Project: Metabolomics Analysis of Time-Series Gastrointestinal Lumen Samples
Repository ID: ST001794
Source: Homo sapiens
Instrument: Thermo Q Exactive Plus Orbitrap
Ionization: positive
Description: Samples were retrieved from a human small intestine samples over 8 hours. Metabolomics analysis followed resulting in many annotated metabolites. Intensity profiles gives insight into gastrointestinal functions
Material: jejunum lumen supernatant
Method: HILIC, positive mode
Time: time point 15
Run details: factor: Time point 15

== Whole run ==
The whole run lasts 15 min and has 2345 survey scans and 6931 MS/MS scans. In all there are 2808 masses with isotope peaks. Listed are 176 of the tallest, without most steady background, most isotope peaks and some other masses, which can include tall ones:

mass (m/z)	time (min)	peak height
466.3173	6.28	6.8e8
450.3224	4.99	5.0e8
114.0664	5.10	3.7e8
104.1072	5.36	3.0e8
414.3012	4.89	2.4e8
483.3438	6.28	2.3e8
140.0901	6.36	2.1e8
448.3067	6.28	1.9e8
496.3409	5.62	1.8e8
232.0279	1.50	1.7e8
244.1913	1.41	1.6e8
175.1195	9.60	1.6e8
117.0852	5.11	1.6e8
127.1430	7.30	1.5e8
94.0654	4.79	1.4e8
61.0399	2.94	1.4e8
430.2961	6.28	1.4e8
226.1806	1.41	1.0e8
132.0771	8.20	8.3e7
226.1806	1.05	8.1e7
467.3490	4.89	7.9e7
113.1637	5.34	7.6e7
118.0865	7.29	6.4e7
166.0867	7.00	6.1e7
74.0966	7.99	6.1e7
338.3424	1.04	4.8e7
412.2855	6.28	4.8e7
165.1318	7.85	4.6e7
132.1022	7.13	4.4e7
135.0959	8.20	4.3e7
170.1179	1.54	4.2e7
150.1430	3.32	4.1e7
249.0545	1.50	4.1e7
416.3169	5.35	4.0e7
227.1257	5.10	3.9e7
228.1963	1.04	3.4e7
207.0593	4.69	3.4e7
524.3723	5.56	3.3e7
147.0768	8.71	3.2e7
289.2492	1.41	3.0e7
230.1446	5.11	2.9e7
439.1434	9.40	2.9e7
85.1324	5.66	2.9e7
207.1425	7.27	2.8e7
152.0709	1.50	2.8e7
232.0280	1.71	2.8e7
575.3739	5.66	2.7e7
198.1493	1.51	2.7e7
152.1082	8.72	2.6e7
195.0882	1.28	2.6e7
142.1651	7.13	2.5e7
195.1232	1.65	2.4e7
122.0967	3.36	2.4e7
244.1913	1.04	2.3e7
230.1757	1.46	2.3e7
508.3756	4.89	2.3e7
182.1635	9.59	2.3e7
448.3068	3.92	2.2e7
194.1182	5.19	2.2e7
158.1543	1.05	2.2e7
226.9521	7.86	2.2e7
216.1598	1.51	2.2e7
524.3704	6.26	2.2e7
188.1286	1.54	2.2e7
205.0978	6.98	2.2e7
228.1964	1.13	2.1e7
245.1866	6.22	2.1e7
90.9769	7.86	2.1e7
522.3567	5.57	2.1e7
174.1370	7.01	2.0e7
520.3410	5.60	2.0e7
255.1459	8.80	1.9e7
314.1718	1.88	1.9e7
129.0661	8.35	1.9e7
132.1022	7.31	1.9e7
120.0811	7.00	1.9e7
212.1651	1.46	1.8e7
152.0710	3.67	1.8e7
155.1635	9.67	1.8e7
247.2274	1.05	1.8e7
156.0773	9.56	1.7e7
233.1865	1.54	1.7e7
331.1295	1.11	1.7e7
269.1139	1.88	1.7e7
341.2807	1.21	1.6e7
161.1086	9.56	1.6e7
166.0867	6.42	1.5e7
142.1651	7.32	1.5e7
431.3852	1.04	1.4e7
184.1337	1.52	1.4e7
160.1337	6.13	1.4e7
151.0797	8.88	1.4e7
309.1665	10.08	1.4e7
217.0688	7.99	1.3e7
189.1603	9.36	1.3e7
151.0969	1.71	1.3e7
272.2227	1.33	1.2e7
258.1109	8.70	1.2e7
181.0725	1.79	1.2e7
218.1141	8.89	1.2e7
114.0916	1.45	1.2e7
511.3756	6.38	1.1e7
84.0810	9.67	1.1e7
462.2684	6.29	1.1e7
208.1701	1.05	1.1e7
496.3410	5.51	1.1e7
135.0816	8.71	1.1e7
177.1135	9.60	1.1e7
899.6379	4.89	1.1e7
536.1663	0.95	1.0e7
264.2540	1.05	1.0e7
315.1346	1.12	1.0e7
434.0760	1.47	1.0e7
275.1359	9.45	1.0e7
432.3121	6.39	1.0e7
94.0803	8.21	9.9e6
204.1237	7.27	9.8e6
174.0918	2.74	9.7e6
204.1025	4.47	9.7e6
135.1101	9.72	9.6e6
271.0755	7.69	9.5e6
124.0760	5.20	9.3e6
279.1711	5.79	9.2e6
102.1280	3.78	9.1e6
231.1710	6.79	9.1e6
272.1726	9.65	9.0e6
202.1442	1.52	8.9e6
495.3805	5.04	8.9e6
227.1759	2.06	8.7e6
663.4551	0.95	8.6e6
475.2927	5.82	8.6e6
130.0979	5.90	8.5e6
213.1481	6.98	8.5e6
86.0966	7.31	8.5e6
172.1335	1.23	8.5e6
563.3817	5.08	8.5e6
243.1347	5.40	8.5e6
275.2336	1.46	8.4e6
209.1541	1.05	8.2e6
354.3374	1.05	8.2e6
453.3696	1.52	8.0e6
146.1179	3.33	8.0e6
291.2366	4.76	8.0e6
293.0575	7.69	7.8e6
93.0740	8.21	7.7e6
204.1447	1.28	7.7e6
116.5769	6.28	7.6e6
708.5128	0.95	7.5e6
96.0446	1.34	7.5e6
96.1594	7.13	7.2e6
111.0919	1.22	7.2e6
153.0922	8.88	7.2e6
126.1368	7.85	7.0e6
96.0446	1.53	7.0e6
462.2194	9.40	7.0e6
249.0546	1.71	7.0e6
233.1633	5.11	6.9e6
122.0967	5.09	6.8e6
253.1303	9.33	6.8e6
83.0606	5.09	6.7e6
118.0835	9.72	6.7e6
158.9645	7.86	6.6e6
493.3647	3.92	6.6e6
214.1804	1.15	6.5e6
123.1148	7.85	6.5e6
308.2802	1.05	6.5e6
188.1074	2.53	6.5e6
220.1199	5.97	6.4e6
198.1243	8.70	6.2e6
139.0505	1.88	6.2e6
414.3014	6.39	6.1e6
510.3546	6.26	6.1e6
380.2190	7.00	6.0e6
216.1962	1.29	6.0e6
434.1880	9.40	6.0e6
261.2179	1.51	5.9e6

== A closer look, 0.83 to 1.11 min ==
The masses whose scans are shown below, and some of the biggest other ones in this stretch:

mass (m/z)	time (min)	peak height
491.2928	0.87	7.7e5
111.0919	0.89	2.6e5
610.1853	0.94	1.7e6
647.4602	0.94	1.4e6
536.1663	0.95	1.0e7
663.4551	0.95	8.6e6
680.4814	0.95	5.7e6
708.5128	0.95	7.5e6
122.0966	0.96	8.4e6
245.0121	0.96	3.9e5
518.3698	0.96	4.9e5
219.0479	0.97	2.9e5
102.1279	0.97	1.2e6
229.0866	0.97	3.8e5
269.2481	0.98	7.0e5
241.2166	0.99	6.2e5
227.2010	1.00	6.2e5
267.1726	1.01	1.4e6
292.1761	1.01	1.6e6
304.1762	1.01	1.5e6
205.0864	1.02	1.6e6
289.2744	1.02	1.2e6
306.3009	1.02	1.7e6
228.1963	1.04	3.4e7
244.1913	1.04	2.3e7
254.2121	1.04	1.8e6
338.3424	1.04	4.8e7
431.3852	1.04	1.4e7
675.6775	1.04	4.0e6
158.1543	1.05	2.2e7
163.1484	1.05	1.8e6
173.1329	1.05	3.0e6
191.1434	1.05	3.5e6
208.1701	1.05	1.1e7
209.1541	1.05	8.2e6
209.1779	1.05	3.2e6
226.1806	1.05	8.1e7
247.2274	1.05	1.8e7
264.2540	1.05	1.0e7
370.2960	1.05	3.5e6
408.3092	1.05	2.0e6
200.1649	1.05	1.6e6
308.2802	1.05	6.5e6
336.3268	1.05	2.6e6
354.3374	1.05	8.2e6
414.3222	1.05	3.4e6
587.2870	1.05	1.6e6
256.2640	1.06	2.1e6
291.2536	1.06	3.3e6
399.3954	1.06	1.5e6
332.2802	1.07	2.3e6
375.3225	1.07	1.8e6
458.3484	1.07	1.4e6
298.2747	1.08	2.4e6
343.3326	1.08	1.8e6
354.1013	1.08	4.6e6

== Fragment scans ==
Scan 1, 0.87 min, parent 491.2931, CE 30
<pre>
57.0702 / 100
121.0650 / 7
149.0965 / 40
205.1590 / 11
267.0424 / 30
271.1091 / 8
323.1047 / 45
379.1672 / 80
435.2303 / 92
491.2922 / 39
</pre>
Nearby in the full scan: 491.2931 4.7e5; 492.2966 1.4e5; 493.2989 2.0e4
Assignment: C28H44O5P+; most likely C28H43O5P as [M+H]+. No structure assigned.

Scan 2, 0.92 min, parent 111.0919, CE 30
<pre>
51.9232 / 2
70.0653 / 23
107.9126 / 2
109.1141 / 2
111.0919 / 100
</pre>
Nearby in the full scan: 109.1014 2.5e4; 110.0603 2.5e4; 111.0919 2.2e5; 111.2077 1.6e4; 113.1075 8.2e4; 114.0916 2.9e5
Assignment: Ion formula C6H11N2+; adduct and structure open.

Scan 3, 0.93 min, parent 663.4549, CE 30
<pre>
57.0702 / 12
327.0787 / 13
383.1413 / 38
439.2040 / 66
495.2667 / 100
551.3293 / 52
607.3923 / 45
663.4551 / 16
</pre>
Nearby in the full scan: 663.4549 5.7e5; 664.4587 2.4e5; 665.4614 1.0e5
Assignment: Peaks explained: 607.3923 C38H56O4P+, 551.3293 C34H48O4P+, 495.2667 C30H40O4P+, 439.2040 C26H32O4P+, 383.1413 C22H24O4P+, 327.0787 C18H16O4P+. Ion formula C42H64O4P+; adduct and structure open. Likely class: Organic phosphoric acids and derivatives.

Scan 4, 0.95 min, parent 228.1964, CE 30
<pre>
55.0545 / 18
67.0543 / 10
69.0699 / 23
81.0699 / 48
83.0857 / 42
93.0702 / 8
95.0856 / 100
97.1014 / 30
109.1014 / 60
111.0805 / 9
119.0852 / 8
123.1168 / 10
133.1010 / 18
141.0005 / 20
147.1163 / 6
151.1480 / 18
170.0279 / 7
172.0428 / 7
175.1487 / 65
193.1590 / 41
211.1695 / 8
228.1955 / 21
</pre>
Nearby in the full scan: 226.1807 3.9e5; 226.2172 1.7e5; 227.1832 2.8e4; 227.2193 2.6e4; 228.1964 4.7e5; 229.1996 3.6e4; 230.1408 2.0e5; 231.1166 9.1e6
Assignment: Peaks explained: 175.1487 C13H19+, 95.0856 C7H11+. Ion formula C13H26NO2+; adduct and structure open. Likely class: Fatty Acyls.

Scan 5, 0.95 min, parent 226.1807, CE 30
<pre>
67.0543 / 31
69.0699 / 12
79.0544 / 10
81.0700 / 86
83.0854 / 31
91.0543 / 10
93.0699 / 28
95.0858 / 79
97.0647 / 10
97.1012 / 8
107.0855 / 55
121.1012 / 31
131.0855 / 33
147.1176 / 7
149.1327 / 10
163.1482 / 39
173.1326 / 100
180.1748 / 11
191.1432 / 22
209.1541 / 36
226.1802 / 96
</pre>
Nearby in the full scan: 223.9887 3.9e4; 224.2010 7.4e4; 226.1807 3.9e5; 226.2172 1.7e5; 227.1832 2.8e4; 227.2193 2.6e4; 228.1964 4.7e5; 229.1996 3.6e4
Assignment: Ion formula C13H24NO2+; adduct and structure open.

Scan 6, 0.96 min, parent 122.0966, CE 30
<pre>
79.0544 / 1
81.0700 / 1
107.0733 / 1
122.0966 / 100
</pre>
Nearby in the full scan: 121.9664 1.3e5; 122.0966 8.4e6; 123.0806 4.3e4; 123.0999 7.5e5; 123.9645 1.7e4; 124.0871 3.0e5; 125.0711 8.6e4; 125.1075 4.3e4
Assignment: Assigned product ions: 81.0700 C6H9+, 79.0544 C6H7+. Ion formula C8H12N+; adduct and structure open.

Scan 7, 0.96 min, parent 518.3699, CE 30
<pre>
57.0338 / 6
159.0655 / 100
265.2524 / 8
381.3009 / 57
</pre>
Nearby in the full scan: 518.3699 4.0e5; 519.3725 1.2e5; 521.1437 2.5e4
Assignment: Ion formula C27H52NO8+; adduct and structure open.

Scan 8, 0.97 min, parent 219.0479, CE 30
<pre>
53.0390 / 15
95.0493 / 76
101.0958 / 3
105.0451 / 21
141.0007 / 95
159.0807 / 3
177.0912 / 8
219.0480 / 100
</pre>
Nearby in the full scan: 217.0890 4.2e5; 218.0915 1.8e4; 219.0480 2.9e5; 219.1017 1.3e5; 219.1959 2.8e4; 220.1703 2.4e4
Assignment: C12H11O2S+; most likely C12H10O2S as [M+H]+. No structure assigned. Likely class: Benzene and substituted derivatives.
Chance of each structure for C12H10O2S [M+H]+:
Diphenylsulfone, O=S(=O)(c1ccccc1)c1ccccc1, p=0.45
other, p=0.55

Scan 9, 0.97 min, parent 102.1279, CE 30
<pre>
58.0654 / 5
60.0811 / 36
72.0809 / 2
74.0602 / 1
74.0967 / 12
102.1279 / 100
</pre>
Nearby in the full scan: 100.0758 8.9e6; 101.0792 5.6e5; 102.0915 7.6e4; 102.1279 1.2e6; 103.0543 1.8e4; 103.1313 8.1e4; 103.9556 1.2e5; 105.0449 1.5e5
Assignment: Ion formula C6H16N+; adduct and structure open. Likely class: Organonitrogen compounds.

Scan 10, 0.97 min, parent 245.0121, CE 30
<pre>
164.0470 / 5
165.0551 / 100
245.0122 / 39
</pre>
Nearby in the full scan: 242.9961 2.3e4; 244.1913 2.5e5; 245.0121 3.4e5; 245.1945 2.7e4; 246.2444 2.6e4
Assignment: Ion C9H9O6S+; neutral C9H8O6S, RDBE 6; structure open.

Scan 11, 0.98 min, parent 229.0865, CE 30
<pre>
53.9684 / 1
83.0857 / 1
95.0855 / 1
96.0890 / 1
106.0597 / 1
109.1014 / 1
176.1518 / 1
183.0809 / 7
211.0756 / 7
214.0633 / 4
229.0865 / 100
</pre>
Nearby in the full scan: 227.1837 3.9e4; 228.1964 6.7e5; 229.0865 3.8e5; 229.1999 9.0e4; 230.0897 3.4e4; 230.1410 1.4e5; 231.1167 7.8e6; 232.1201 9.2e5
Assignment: C14H13O3+; most likely C14H12O3 as [M+H]+. No structure assigned.

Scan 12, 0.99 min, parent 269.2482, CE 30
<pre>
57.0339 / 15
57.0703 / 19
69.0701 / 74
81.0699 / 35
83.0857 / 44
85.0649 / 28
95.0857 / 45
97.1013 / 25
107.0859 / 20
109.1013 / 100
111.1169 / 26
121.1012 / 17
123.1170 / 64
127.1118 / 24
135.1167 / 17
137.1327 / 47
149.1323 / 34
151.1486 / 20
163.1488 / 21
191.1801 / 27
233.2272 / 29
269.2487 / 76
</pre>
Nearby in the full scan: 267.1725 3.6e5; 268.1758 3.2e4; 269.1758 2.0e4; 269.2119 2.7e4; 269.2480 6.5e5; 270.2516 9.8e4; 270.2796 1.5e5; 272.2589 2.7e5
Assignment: C17H33O2+; most likely C17H32O2 as [M+H]+. No structure assigned.
Chance of each structure for C17H32O2 [M+H]+:
CC(O)CC1C(C)(O)CCC2C(C)(C)CCCC21C, p=0.16
other, p=0.84

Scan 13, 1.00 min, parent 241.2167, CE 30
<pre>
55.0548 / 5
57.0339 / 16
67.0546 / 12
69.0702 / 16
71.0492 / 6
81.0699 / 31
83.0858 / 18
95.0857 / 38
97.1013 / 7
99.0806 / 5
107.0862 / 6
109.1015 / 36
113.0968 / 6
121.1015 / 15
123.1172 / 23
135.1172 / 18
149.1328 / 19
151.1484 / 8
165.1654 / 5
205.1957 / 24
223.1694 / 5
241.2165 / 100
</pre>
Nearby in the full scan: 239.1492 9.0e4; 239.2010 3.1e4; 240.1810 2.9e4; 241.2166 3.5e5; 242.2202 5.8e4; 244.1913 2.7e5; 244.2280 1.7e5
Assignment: Ion formula C15H29O2+; adduct and structure open.

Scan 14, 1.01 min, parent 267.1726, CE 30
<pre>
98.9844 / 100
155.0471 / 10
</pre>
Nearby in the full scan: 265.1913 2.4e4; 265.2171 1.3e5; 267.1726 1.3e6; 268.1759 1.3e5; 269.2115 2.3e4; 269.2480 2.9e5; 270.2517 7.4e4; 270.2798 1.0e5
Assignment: C12H27O4P, seen as [M+H]+; assigned to Tributyl phosphate, CCCCOP(=O)(OCCCC)OCCCC. Likely class: Organic phosphoric acids and derivatives.
Chance of each structure for C12H27O4P [M+H]+:
Tributyl phosphate, CCCCOP(=O)(OCCCC)OCCCC, p=0.91
other, p=0.09

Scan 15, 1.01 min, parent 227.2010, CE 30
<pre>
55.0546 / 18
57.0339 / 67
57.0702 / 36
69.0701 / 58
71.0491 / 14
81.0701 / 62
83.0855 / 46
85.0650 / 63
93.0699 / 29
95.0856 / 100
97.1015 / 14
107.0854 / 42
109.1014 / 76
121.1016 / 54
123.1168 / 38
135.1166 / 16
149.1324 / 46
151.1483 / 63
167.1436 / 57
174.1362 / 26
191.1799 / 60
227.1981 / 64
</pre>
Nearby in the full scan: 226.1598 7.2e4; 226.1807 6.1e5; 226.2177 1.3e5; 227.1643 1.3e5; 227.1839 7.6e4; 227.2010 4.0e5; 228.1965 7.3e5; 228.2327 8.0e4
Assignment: [M+H]+ of C14H26O2. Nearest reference: FA 14:1; the fit is partial. Belongs to fatty acid.

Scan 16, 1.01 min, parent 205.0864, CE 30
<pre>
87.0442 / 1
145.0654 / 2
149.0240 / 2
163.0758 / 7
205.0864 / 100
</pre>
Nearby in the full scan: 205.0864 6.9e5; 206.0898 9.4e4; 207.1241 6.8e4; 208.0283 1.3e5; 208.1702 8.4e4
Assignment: Assigned ions: 163.0758 C10H11O2+, 149.0240 C8H5O3+, 145.0654 C10H9O+, 87.0442 C4H7O2+. Ion formula C12H13O3+; adduct and structure open.
Chance of each structure for C12H12O3 [M+H]+:
1-(3,5-diacetylphenyl)ethanone, CC(=O)c1cc(C(C)=O)cc(C(C)=O)c1, p=0.12
CC1(C)CC(=O)c2cc(C=O)ccc2O1, p=0.05
6-acetyl-2-methyl-2,3-dihydrochromen-4-one, CC(=O)c1ccc2c(c1)C(=O)CC(C)O2, p=0.05
other, p=0.78

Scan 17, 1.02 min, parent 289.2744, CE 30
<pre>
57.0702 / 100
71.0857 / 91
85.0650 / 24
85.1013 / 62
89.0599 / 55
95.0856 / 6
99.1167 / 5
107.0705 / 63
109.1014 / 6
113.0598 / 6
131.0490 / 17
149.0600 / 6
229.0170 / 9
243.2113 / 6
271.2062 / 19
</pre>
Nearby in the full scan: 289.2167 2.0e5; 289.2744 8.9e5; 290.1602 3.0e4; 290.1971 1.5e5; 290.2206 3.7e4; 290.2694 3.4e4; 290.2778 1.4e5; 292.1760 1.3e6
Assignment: C17H37O3+; most likely C17H36O3 as [M+H]+. No structure assigned. Likely class: Organooxygen compounds.
Chance of each structure for C17H36O3 [M+H]+:
2-(2-tridecoxyethoxy)ethanol, CCCCCCCCCCCCCOCCOCCO, p=0.27
other, p=0.73

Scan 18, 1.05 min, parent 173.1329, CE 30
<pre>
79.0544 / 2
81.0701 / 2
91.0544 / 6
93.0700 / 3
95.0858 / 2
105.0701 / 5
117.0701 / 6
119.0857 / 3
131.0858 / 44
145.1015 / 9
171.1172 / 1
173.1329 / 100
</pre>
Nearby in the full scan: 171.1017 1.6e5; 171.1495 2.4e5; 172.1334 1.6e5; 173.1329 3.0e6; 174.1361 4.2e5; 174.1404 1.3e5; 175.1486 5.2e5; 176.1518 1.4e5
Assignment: Appears at about the same time as scan 5, and the two masses fit one molecule, C13H20O2, as [M+NH4]+ there and [M+H-2H2O]+ here. So this ion is probably C13H17+.

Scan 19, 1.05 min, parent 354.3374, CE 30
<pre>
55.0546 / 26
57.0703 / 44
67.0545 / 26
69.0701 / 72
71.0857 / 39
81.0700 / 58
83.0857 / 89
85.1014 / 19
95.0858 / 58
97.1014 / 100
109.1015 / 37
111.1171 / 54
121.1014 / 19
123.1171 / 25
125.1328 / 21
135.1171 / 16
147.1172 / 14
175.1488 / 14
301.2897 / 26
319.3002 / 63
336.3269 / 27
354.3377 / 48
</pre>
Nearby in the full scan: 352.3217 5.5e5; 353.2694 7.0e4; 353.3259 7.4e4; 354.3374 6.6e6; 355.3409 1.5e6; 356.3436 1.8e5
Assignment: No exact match. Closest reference: FA 22:1 amide ([M+H]+ 338.3417), shifted by +15.9949 (+O). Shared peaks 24, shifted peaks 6. That gives C22H43NO2 ([M+H]+). Probably an extra oxygen (hydroxylated or oxidized form); the site is not known. The scaffold is a hypothesis.

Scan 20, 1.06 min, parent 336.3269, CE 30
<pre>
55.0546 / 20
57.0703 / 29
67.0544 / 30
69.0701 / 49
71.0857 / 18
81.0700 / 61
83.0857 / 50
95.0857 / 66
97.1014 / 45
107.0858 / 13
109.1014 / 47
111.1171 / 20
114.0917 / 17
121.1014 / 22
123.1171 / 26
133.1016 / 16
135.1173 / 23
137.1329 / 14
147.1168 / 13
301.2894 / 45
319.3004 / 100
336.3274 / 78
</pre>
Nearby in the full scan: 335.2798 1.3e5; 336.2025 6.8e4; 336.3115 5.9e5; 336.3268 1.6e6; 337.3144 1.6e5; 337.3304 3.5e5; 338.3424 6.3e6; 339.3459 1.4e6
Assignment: Elutes with scan 19, and together they fit one molecule, C22H43NO2, as [M+H]+ there and [M+H-H2O]+ here. That would make the ion C22H42NO+.

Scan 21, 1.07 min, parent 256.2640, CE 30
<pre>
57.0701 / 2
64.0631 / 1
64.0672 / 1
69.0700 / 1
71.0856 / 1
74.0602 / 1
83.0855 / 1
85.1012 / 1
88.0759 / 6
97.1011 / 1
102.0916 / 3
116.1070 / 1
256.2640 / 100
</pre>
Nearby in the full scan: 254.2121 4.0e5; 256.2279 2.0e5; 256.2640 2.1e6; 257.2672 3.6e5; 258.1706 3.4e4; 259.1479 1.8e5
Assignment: C16H33NO, seen as [M+H]+. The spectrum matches Palmitamide, CCCCCCCCCCCCCCCC(N)=O (MSI level 2). Lipid shorthand: FA 16:0 amide. Branching and double-bond position are not determined by this spectrum. Compound class: Lipids and lipid-like molecules / Fatty Acyls.

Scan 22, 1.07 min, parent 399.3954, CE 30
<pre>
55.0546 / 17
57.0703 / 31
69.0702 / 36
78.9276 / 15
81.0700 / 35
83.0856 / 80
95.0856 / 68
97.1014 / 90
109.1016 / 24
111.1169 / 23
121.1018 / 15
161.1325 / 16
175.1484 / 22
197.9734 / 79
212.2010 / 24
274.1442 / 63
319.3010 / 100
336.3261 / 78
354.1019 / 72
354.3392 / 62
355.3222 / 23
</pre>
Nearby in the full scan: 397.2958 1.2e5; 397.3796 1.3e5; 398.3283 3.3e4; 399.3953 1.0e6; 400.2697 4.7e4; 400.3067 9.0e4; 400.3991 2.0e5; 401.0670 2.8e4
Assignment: Ion formula probably C24H51N2O2+. This ion alone may not settle the call.

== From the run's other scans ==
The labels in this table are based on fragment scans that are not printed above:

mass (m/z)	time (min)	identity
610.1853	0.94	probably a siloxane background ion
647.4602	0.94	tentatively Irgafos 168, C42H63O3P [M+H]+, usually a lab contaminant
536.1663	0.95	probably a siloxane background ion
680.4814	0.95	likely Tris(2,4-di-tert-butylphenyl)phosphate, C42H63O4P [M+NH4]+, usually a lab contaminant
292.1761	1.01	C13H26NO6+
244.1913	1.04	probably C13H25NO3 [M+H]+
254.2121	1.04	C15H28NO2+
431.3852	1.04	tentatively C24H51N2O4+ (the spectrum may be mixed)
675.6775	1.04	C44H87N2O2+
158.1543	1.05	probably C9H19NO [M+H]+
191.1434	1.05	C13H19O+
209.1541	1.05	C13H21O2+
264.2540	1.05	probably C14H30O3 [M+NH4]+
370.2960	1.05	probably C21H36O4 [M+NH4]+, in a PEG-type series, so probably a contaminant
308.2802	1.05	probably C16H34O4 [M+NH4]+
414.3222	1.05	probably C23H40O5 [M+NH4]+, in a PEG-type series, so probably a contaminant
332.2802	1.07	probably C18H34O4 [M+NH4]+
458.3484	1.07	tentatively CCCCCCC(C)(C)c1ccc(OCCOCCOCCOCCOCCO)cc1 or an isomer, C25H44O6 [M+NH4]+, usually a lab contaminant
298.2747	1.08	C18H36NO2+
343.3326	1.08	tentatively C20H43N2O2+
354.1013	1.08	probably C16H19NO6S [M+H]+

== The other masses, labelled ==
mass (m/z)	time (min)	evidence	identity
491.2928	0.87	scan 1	probably C28H43O5P [M+H]+
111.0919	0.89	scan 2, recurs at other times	C6H11N2+ (perhaps background, or a peak's tail)
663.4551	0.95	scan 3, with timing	probably [M+H]+ of the molecule that gives 680.4814 (likely Tris(2,4-di-tert-butylphenyl)phosphate), usually a lab contaminant
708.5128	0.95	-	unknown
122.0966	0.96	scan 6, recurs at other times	C8H12N+ (perhaps background, or a peak's tail)
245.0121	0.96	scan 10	C9H9O6S+
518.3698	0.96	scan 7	C27H52NO8+
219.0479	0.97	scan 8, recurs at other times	probably C12H10O2S [M+H]+ (perhaps background, or a peak's tail)
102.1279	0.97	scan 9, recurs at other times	C6H16N+ (perhaps background, or a peak's tail)
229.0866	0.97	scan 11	probably C14H12O3 [M+H]+
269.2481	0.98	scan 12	probably C17H32O2 [M+H]+
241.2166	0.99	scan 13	C15H29O2+
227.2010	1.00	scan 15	tentatively FA 14:1 or an isomer, C14H26O2 [M+H]+
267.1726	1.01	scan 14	Tributyl phosphate, C12H27O4P [M+H]+, usually a lab contaminant
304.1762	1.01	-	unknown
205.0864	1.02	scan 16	C12H13O3+
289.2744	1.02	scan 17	probably C17H36O3 [M+H]+
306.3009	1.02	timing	probably [M+NH4]+ of the molecule that gives 289.2744 (C17H36O3)
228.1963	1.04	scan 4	C13H26NO2+
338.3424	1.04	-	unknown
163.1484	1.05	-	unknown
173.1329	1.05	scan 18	C13H17+
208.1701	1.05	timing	probably [M+H-2H2O]+ of the molecule that gives 244.1913 (C13H25NO3)
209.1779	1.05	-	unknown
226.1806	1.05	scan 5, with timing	probably [M+H-H2O]+ of the molecule that gives 244.1913 (C13H25NO3)
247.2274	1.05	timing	probably [M+H]+ of the molecule that gives 264.2540 (C14H30O3)
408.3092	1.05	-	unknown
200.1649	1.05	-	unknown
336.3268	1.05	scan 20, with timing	probably [M+H-H2O]+ of the molecule that gives 354.3374 (C22H43NO2)
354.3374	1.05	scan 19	probably C22H43NO2 [M+H]+
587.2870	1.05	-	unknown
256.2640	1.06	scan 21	putatively Palmitamide or an isomer, C16H33NO [M+H]+, usually a lab contaminant
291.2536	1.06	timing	probably [M+H]+ of the molecule that gives 308.2802 (C16H34O4)
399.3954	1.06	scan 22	tentatively C24H51N2O2+
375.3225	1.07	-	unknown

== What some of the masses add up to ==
- At 0.95 min, 2 masses probably come from one molecule, likely Tris(2,4-di-tert-butylphenyl)phosphate (C42H63O4P), usually a lab contaminant: 680.4814 [M+NH4]+ and 663.4551 [M+H]+.
- At 1.02 min, 2 masses probably come from one molecule, C17H36O3: 289.2744 [M+H]+ and 306.3009 [M+NH4]+.
- At 1.04 min, 3 masses probably come from one molecule, C13H25NO3: 244.1913 [M+H]+, 226.1806 [M+H-H2O]+ and 208.1701 [M+H-2H2O]+.
- At 1.05 min, 2 masses probably come from one molecule, C14H30O3: 264.2540 [M+NH4]+ and 247.2274 [M+H]+.
- At 1.05 min, 2 masses probably come from one molecule, C22H43NO2: 354.3374 [M+H]+ and 336.3268 [M+H-H2O]+.
- At 1.05 min, 2 masses probably come from one molecule, C16H34O4: 308.2802 [M+NH4]+ and 291.2536 [M+H]+.